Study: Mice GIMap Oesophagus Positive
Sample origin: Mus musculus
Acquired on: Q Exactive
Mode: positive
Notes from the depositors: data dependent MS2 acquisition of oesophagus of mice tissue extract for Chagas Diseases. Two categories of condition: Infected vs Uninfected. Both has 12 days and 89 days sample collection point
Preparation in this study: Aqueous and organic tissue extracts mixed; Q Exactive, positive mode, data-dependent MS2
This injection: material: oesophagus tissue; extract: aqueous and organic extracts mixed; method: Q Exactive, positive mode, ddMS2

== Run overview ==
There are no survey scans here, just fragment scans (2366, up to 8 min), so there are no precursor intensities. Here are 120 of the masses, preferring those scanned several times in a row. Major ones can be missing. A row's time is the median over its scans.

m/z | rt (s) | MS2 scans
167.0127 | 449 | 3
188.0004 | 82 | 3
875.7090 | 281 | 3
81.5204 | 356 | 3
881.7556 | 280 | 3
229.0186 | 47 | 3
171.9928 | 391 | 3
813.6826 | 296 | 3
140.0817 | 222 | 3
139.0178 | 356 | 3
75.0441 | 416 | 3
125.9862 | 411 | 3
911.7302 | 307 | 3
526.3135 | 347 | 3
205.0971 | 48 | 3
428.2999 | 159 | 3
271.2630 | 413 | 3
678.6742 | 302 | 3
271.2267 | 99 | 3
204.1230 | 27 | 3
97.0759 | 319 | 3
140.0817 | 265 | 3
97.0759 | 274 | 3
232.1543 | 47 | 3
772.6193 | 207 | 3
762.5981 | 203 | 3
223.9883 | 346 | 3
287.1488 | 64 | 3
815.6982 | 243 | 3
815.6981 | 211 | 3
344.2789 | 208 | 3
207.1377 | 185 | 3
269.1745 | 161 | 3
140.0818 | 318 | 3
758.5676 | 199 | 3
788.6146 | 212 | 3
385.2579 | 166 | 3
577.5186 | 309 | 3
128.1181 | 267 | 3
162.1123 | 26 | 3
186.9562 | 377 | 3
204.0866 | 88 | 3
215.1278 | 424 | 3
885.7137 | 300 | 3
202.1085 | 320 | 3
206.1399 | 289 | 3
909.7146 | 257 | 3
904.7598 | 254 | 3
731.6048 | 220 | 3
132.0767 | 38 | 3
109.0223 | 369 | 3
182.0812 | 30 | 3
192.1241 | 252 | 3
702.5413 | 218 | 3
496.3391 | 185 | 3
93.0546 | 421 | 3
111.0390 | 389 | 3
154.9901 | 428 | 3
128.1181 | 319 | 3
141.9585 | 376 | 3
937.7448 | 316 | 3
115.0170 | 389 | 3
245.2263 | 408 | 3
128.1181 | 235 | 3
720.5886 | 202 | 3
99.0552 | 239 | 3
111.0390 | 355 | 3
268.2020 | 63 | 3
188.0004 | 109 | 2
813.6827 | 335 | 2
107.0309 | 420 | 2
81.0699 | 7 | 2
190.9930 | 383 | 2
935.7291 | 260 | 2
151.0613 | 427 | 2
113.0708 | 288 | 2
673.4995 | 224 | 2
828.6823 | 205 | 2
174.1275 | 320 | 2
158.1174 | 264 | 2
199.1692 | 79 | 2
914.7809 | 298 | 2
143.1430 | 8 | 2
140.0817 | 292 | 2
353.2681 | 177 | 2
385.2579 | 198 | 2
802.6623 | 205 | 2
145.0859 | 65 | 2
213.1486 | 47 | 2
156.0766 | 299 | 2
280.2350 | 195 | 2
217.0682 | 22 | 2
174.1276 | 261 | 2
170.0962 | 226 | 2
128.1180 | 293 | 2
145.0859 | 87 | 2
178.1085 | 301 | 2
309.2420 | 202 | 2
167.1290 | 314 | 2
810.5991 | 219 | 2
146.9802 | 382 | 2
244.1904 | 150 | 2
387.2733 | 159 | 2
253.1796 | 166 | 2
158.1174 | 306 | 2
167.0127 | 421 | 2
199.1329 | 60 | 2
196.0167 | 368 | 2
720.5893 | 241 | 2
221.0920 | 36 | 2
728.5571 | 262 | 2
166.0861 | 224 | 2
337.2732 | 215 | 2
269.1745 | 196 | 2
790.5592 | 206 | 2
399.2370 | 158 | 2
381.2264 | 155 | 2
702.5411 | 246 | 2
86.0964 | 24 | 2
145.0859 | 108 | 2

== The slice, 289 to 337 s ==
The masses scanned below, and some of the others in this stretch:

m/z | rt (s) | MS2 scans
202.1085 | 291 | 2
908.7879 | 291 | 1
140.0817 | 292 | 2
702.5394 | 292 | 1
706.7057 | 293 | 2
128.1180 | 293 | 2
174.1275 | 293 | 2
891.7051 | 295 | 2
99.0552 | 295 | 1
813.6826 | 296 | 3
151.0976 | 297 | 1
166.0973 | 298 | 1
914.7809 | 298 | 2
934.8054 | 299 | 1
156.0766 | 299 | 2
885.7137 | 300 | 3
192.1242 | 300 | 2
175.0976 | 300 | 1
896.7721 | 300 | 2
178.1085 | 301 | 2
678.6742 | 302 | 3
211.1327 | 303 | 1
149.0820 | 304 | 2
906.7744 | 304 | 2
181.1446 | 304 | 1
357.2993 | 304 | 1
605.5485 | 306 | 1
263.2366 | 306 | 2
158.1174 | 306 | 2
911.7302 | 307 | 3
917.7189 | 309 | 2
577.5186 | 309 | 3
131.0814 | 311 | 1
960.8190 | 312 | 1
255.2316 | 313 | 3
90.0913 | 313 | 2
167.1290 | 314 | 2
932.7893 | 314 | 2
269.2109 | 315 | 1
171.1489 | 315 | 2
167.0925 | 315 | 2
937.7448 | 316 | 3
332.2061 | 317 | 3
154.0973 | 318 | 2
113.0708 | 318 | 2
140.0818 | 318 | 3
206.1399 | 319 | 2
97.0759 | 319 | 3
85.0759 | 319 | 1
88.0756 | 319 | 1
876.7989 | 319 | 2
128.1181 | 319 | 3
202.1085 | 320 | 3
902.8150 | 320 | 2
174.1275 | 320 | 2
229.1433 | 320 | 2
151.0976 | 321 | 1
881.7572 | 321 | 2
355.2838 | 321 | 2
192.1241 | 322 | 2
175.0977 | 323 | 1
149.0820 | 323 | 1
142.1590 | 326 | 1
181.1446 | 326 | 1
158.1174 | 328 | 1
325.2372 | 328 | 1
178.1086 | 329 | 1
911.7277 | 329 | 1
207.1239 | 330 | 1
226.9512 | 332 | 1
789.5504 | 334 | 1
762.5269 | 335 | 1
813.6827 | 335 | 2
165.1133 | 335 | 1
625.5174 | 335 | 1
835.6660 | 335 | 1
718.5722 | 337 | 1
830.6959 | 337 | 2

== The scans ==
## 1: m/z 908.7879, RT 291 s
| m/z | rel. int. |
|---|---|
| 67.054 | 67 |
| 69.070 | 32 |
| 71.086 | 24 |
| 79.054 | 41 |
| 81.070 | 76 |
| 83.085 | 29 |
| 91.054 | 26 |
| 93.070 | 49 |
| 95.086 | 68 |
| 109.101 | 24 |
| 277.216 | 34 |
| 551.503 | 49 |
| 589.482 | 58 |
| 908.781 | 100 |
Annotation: Fragments with one fitting formula: 95.086 C7H11+, 93.070 C7H9+, 81.070 C6H9+, 79.054 C6H7+, 67.054 C5H7+. Formula: undetermined. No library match.

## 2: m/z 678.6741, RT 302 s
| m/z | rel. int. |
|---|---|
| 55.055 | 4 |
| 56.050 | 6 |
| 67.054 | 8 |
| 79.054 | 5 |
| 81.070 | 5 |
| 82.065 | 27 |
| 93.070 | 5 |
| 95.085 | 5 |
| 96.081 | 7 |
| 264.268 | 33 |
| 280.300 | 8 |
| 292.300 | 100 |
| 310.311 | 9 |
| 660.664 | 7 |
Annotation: [M+H]+ of Cer 44:1;O2, C44H87NO3 (rule-based lipid annotation).

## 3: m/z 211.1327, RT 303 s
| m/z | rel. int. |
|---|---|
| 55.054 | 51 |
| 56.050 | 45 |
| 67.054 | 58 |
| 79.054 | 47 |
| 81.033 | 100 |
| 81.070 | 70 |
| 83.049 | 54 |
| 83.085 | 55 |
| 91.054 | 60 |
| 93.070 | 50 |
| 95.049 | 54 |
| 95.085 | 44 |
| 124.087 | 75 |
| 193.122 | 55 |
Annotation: Precursor loses H2O to 193.122. Fragments with one fitting formula: 91.054 C7H7+, 83.085 C6H11+, 81.070 C6H9+, 81.033 C5H5O+, 67.054 C5H7+. Often a marker: 91.054 (benzyl or tropylium); isomers are possible. Formula: undetermined. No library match.

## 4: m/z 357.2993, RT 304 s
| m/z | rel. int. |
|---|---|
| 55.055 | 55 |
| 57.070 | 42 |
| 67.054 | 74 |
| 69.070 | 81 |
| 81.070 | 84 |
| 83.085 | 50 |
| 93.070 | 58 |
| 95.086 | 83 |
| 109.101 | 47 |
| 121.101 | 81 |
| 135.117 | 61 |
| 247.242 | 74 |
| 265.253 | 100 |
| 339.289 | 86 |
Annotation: Lipid MG 18:1 (C21H40O4, [M+H]+); chains and positions are not fixed. Confidence 0.98.

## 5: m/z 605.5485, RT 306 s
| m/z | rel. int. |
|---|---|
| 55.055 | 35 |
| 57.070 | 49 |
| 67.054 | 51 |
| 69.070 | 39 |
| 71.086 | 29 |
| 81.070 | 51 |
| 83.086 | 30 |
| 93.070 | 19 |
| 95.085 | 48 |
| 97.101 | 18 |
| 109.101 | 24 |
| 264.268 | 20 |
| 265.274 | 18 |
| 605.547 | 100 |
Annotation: C39H73O4+; most likely C39H74O5 as [M+H-H2O]+. No structure assigned. Confidence 0.93. Likely class: Glycerolipids.

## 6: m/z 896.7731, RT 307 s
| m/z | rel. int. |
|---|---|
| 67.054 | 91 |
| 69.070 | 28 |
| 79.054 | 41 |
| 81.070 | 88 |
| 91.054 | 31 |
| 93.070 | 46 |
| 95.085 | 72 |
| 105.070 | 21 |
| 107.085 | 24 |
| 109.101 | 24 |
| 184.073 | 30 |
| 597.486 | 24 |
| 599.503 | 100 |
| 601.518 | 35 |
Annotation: Tentative composition C57H102NO6+.

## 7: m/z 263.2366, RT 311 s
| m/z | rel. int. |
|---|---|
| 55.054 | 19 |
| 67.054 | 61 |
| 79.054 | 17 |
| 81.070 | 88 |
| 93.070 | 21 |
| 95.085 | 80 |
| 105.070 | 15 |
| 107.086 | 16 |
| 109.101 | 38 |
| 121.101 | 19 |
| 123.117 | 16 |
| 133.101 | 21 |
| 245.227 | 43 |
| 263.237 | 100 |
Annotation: Precursor loses H2O to 245.227. Ion formula C18H31O+; adduct and structure open. Confidence 1.00. Likely class: Fatty Acyls.

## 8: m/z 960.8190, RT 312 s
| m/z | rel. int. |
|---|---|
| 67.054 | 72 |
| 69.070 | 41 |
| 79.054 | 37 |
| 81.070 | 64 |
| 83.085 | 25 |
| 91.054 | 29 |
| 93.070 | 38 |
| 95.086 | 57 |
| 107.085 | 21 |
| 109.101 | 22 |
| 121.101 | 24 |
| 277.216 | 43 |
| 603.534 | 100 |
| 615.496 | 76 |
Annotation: Fragments with one fitting formula: 95.086 C7H11+, 93.070 C7H9+, 81.070 C6H9+, 69.070 C5H9+, 67.054 C5H7+. Formula: undetermined. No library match.

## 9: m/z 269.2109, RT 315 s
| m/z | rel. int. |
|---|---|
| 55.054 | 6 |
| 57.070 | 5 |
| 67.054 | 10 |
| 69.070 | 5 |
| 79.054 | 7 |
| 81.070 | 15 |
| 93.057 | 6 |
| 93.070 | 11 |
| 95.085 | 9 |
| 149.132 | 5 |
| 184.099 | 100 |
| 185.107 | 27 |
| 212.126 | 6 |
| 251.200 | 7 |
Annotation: Fragments with one fitting formula: 95.085 C7H11+, 93.070 C7H9+, 81.070 C6H9+, 79.054 C6H7+, 67.054 C5H7+. Formula: undetermined. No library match.

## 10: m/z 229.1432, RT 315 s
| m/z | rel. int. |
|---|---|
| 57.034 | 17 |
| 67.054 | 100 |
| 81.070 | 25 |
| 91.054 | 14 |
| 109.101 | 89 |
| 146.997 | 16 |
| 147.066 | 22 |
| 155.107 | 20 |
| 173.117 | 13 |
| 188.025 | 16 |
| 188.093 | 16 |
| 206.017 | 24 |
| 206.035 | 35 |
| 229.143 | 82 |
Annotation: Tentative composition C12H21O4+. Confidence 0.85.
Chance of each structure for C12H20O4 [M+H]+: 0.15 [(E)-6-acetyloxy-2,5-dimethylhex-4-enyl] acetate, CC(=O)OCC(C)=CCC(C)COC(C)=O | 0.05 1,10-dimethyl ester-2-decenedioic acid, COC(=O)C=CCCCCCCC(=O)OC | 0.80 none of these

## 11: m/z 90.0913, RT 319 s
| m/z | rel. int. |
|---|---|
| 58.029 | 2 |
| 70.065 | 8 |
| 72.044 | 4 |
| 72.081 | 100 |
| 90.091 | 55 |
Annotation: Precursor loses H2O to 72.081. [M+H]+ of C4H11NO, probably Dimethylethanolamine, CN(C)CCO. Confidence 0.77.
Chance of each structure for C4H11NO [M+H]+: 0.77 Dimethylethanolamine, CN(C)CCO | 0.23 none of these

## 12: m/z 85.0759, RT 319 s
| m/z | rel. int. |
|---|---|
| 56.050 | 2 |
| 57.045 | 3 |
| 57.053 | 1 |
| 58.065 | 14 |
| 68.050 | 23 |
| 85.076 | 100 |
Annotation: Ion formula C4H9N2+; adduct and structure open. Confidence 1.00.

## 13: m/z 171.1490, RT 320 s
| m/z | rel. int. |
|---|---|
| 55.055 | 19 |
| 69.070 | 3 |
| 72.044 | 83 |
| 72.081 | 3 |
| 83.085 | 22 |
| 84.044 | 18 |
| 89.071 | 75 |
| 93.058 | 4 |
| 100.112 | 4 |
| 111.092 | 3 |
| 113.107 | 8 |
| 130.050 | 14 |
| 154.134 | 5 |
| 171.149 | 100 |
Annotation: Tentatively 3-Cyclohexyl-1,1-dimethylurea, CN(C)C(=O)NC1CCCCC1 or a related isomer (C9H18N2O, [M+H]+). Confidence 0.56.
Chance of each structure for C9H18N2O [M+H]+: 0.44 3-Cyclohexyl-1,1-dimethylurea, CN(C)C(=O)NC1CCCCC1 | 0.56 none of these

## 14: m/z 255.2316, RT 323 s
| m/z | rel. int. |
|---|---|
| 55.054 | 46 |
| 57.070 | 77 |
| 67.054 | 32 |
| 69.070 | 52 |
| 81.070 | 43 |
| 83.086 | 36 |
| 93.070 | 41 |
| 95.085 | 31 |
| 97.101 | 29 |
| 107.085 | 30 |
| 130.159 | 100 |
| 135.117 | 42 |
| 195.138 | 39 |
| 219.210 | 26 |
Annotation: Precursor loses 2 H2O to 219.210. Ion formula C16H31O2+; adduct and structure open. Confidence 1.00.

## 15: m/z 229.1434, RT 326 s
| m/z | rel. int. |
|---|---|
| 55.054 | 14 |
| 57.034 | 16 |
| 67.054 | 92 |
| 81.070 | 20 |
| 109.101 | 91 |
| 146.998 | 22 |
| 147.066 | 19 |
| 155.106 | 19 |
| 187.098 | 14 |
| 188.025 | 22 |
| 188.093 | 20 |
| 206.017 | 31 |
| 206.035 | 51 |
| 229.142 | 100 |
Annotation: Tentative composition C12H21O4+. Confidence 0.77.
Chance of each structure for C12H20O4 [M+H]+: 0.20 [4-(acetyloxymethyl)cyclohexyl]methyl acetate, CC(=O)OCC1CCC(COC(C)=O)CC1 | 0.10 [(E)-6-acetyloxy-2,5-dimethylhex-4-enyl] acetate, CC(=O)OCC(C)=CCC(C)COC(C)=O | 0.08 [2-(1-acetyloxyethyl)cyclohexyl] acetate, CC(=O)OC(C)C1CCCCC1OC(C)=O | 0.62 none of these

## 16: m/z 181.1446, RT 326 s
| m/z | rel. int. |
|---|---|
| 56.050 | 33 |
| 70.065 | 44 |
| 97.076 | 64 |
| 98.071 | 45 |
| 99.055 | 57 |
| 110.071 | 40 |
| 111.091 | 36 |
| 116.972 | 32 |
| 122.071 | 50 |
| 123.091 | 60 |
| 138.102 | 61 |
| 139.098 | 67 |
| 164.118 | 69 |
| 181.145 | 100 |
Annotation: Ion formula C9H17N4+; adduct and structure open. Confidence 0.98.

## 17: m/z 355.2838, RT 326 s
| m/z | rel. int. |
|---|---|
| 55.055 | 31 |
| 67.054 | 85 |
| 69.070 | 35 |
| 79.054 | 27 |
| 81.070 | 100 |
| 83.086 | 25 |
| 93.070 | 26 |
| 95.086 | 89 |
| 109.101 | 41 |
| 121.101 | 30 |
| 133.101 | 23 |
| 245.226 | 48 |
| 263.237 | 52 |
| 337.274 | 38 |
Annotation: Precursor loses H2O to 337.274. C21H39O4+; most likely C21H38O4 as [M+H]+. No structure assigned. Confidence 0.97.

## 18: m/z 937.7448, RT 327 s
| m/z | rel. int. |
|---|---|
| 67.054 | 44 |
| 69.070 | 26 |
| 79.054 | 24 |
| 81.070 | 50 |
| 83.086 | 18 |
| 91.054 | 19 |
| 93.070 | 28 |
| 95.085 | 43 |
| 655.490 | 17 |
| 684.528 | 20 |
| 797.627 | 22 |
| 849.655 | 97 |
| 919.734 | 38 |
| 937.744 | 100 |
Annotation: Precursor loses H2O to 919.734. Tentative composition C57H102NaO8+. Confidence 0.68.

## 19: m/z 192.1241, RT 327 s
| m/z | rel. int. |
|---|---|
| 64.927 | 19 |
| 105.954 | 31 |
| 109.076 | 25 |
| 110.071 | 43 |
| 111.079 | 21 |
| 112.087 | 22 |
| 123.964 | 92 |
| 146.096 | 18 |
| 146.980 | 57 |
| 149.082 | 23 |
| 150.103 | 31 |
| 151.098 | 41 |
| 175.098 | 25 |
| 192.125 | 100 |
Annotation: Precursor loses NH3 to 175.098. Tentative composition C9H14N5+. Confidence 0.57.

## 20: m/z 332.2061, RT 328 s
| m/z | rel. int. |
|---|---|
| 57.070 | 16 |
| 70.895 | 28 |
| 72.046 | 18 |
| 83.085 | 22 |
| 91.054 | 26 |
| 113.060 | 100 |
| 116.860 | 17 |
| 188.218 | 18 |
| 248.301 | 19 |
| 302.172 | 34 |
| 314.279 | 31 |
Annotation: Fragments with one fitting formula: 113.060 C6H9O2+, 91.054 C7H7+, 83.085 C6H11+, 57.070 C4H9+. Often a marker: 91.054 (benzyl or tropylium); isomers are possible. Formula: undetermined. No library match.

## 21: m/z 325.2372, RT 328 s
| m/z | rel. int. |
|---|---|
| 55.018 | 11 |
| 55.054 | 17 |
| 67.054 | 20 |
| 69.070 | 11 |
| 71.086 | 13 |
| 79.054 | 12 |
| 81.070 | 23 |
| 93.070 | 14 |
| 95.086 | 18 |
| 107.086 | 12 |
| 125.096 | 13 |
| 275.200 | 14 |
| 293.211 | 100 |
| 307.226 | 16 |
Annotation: Precursor loses H2O to 307.226, CH4O to 293.211. A weak lead: FA 18:3;O2 methyl ester, C19H32O4, [M+H]+. Confidence 0.63.

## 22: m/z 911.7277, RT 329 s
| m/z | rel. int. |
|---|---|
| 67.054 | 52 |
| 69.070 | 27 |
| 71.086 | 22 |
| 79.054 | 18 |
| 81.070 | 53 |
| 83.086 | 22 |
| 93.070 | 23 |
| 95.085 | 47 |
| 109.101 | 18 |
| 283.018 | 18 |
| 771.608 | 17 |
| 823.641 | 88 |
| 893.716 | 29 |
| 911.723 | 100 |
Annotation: Precursor loses H2O to 893.716. Fragments with one fitting formula: 95.085 C7H11+, 93.070 C7H9+, 81.070 C6H9+, 69.070 C5H9+, 67.054 C5H7+. Formula: undetermined. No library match.

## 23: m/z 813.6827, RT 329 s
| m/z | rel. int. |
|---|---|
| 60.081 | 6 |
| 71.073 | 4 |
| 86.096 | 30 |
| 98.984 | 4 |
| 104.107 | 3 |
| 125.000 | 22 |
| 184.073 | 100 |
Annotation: Fragments are those of a sphingomyelin. Mass fits SM 42:2;O2, C47H93N2O6P, as [M+H]+.

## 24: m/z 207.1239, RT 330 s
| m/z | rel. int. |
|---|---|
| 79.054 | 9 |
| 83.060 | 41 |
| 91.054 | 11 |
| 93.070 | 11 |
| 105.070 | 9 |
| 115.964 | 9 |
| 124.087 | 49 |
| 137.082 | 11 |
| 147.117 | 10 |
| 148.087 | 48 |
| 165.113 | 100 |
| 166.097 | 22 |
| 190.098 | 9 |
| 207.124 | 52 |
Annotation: C10H15N4O+; most likely C10H14N4O as [M+H]+. No structure assigned. Confidence 0.91.

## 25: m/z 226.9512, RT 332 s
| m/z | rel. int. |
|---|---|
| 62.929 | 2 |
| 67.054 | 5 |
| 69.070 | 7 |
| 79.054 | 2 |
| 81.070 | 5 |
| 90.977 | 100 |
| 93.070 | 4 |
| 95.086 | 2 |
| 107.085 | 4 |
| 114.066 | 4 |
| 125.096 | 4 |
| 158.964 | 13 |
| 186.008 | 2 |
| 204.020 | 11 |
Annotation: Reads as salt cluster ion. Confidence 0.97.

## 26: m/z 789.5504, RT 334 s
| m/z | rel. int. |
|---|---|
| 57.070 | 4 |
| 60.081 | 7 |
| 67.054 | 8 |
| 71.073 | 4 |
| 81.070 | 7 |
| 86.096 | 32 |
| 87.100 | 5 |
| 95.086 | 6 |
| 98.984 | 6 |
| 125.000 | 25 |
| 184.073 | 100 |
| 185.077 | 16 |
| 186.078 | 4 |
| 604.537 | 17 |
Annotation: Fragments with one fitting formula: 95.086 C7H11+, 86.096 C5H12N+, 81.070 C6H9+, 67.054 C5H7+, 60.081 C3H10N+. Formula: undetermined. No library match.

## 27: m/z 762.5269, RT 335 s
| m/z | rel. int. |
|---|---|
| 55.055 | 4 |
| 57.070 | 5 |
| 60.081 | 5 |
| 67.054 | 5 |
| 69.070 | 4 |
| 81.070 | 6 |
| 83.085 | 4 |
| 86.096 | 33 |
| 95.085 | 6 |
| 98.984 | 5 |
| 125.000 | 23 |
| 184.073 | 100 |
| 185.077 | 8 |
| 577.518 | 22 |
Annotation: Likely the lipid PS 34:1 (C40H76NO10P, [M+H]+). Confidence 0.89.

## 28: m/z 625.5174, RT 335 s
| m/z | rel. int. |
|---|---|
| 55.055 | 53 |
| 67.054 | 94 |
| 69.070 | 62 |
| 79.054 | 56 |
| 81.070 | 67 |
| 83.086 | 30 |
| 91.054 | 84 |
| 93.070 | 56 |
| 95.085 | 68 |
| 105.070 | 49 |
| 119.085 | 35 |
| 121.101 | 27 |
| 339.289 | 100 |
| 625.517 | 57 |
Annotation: C41H69O4+; most likely C41H70O5 as [M+H-H2O]+. No structure assigned. Confidence 0.91.

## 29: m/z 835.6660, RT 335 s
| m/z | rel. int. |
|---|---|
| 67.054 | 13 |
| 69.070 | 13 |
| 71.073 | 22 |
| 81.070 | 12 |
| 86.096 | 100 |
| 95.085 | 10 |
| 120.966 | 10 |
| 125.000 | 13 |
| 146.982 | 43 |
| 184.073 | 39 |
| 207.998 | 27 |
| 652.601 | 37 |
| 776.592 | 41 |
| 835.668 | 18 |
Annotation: Elutes with scan 23, and together they fit one molecule, C47H93N2O6P, as [M+H]+ there and [M+Na]+ here. So this ion is probably C47H93N2NaO6P+.

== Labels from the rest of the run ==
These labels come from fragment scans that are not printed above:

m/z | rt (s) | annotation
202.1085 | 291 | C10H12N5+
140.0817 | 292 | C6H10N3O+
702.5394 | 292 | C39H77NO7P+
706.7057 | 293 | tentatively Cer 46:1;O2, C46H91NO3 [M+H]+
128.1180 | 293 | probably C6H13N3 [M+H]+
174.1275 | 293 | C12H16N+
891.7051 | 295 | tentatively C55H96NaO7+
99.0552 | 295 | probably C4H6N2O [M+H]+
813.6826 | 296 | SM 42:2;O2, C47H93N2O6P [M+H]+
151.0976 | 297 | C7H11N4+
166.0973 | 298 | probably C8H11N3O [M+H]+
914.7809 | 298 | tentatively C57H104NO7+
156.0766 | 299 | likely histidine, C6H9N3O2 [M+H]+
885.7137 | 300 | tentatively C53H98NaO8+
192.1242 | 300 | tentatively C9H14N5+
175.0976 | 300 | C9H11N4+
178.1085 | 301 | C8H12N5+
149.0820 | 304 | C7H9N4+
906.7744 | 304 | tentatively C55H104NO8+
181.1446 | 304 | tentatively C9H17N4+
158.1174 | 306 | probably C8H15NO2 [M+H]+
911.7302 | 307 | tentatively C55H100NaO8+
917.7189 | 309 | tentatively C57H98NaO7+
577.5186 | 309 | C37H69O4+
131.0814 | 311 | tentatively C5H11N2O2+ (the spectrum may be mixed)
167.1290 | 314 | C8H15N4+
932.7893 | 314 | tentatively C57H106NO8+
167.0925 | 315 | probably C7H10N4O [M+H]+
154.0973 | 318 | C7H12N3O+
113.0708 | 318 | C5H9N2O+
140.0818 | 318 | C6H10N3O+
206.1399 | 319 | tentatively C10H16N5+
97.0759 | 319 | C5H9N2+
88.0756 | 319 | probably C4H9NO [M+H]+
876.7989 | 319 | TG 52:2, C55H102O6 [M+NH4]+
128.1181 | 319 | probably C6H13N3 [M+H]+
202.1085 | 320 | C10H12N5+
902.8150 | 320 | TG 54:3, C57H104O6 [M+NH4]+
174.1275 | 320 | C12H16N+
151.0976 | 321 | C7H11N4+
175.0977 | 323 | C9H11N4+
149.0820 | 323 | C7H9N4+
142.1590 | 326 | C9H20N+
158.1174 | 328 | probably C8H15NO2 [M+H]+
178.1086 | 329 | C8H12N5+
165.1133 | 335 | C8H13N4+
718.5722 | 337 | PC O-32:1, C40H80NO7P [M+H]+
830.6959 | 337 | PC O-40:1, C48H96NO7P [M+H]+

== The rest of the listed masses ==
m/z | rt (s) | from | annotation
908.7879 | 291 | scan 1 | not assigned
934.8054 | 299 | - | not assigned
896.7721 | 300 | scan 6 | tentatively C57H102NO6+
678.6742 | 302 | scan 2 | Cer 44:1;O2, C44H87NO3 [M+H]+
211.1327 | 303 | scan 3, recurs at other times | not assigned (perhaps background, or a peak's tail)
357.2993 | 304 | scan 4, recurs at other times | MG 18:1, C21H40O4 [M+H]+ (perhaps background, or a peak's tail)
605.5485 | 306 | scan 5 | probably C39H74O5 [M+H-H2O]+
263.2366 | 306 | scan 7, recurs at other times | C18H31O+ (perhaps background, or a peak's tail)
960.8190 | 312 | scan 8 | not assigned
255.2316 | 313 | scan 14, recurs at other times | C16H31O2+ (perhaps background, or a peak's tail)
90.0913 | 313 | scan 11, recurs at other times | likely Dimethylethanolamine, C4H11NO [M+H]+ (perhaps background, or a peak's tail)
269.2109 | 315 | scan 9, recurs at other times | not assigned (perhaps background, or a peak's tail)
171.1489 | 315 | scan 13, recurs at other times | tentatively 3-Cyclohexyl-1,1-dimethylurea or an isomer, C9H18N2O [M+H]+ (perhaps background, or a peak's tail)
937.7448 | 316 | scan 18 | tentatively C57H102NaO8+
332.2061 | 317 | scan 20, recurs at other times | not assigned (perhaps background, or a peak's tail)
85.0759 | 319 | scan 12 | C4H9N2+
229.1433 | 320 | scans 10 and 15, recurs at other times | tentatively C12H21O4+ (perhaps background, or a peak's tail)
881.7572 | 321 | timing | probably [M+Na]+ of the molecule that gives 876.7989 (TG 52:2)
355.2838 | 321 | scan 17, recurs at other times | probably C21H38O4 [M+H]+ (perhaps background, or a peak's tail)
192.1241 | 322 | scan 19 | tentatively C9H14N5+
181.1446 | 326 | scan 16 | C9H17N4+
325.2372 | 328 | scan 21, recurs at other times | tentatively FA 18:3;O2 methyl ester, C19H32O4 [M+H]+ (perhaps background, or a peak's tail)
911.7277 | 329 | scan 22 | not assigned
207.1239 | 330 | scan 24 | probably C10H14N4O [M+H]+
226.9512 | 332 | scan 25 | probably a salt cluster ion
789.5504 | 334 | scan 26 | not assigned
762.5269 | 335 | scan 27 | likely PS 34:1, C40H76NO10P [M+H]+
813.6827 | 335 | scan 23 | SM 42:2;O2, C47H93N2O6P [M+H]+
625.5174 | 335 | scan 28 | probably C41H70O5 [M+H-H2O]+
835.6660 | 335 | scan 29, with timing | probably [M+Na]+ of the molecule that gives 813.6827 (SM 42:2;O2)

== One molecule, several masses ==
- At 319 s, 2 masses probably come from one molecule, TG 52:2 (C55H102O6): 876.7989 [M+NH4]+ and 881.7572 [M+Na]+.
- At 335 s, 2 masses probably come from one molecule, SM 42:2;O2 (C47H93N2O6P): 813.6827 [M+H]+ and 835.6660 [M+Na]+.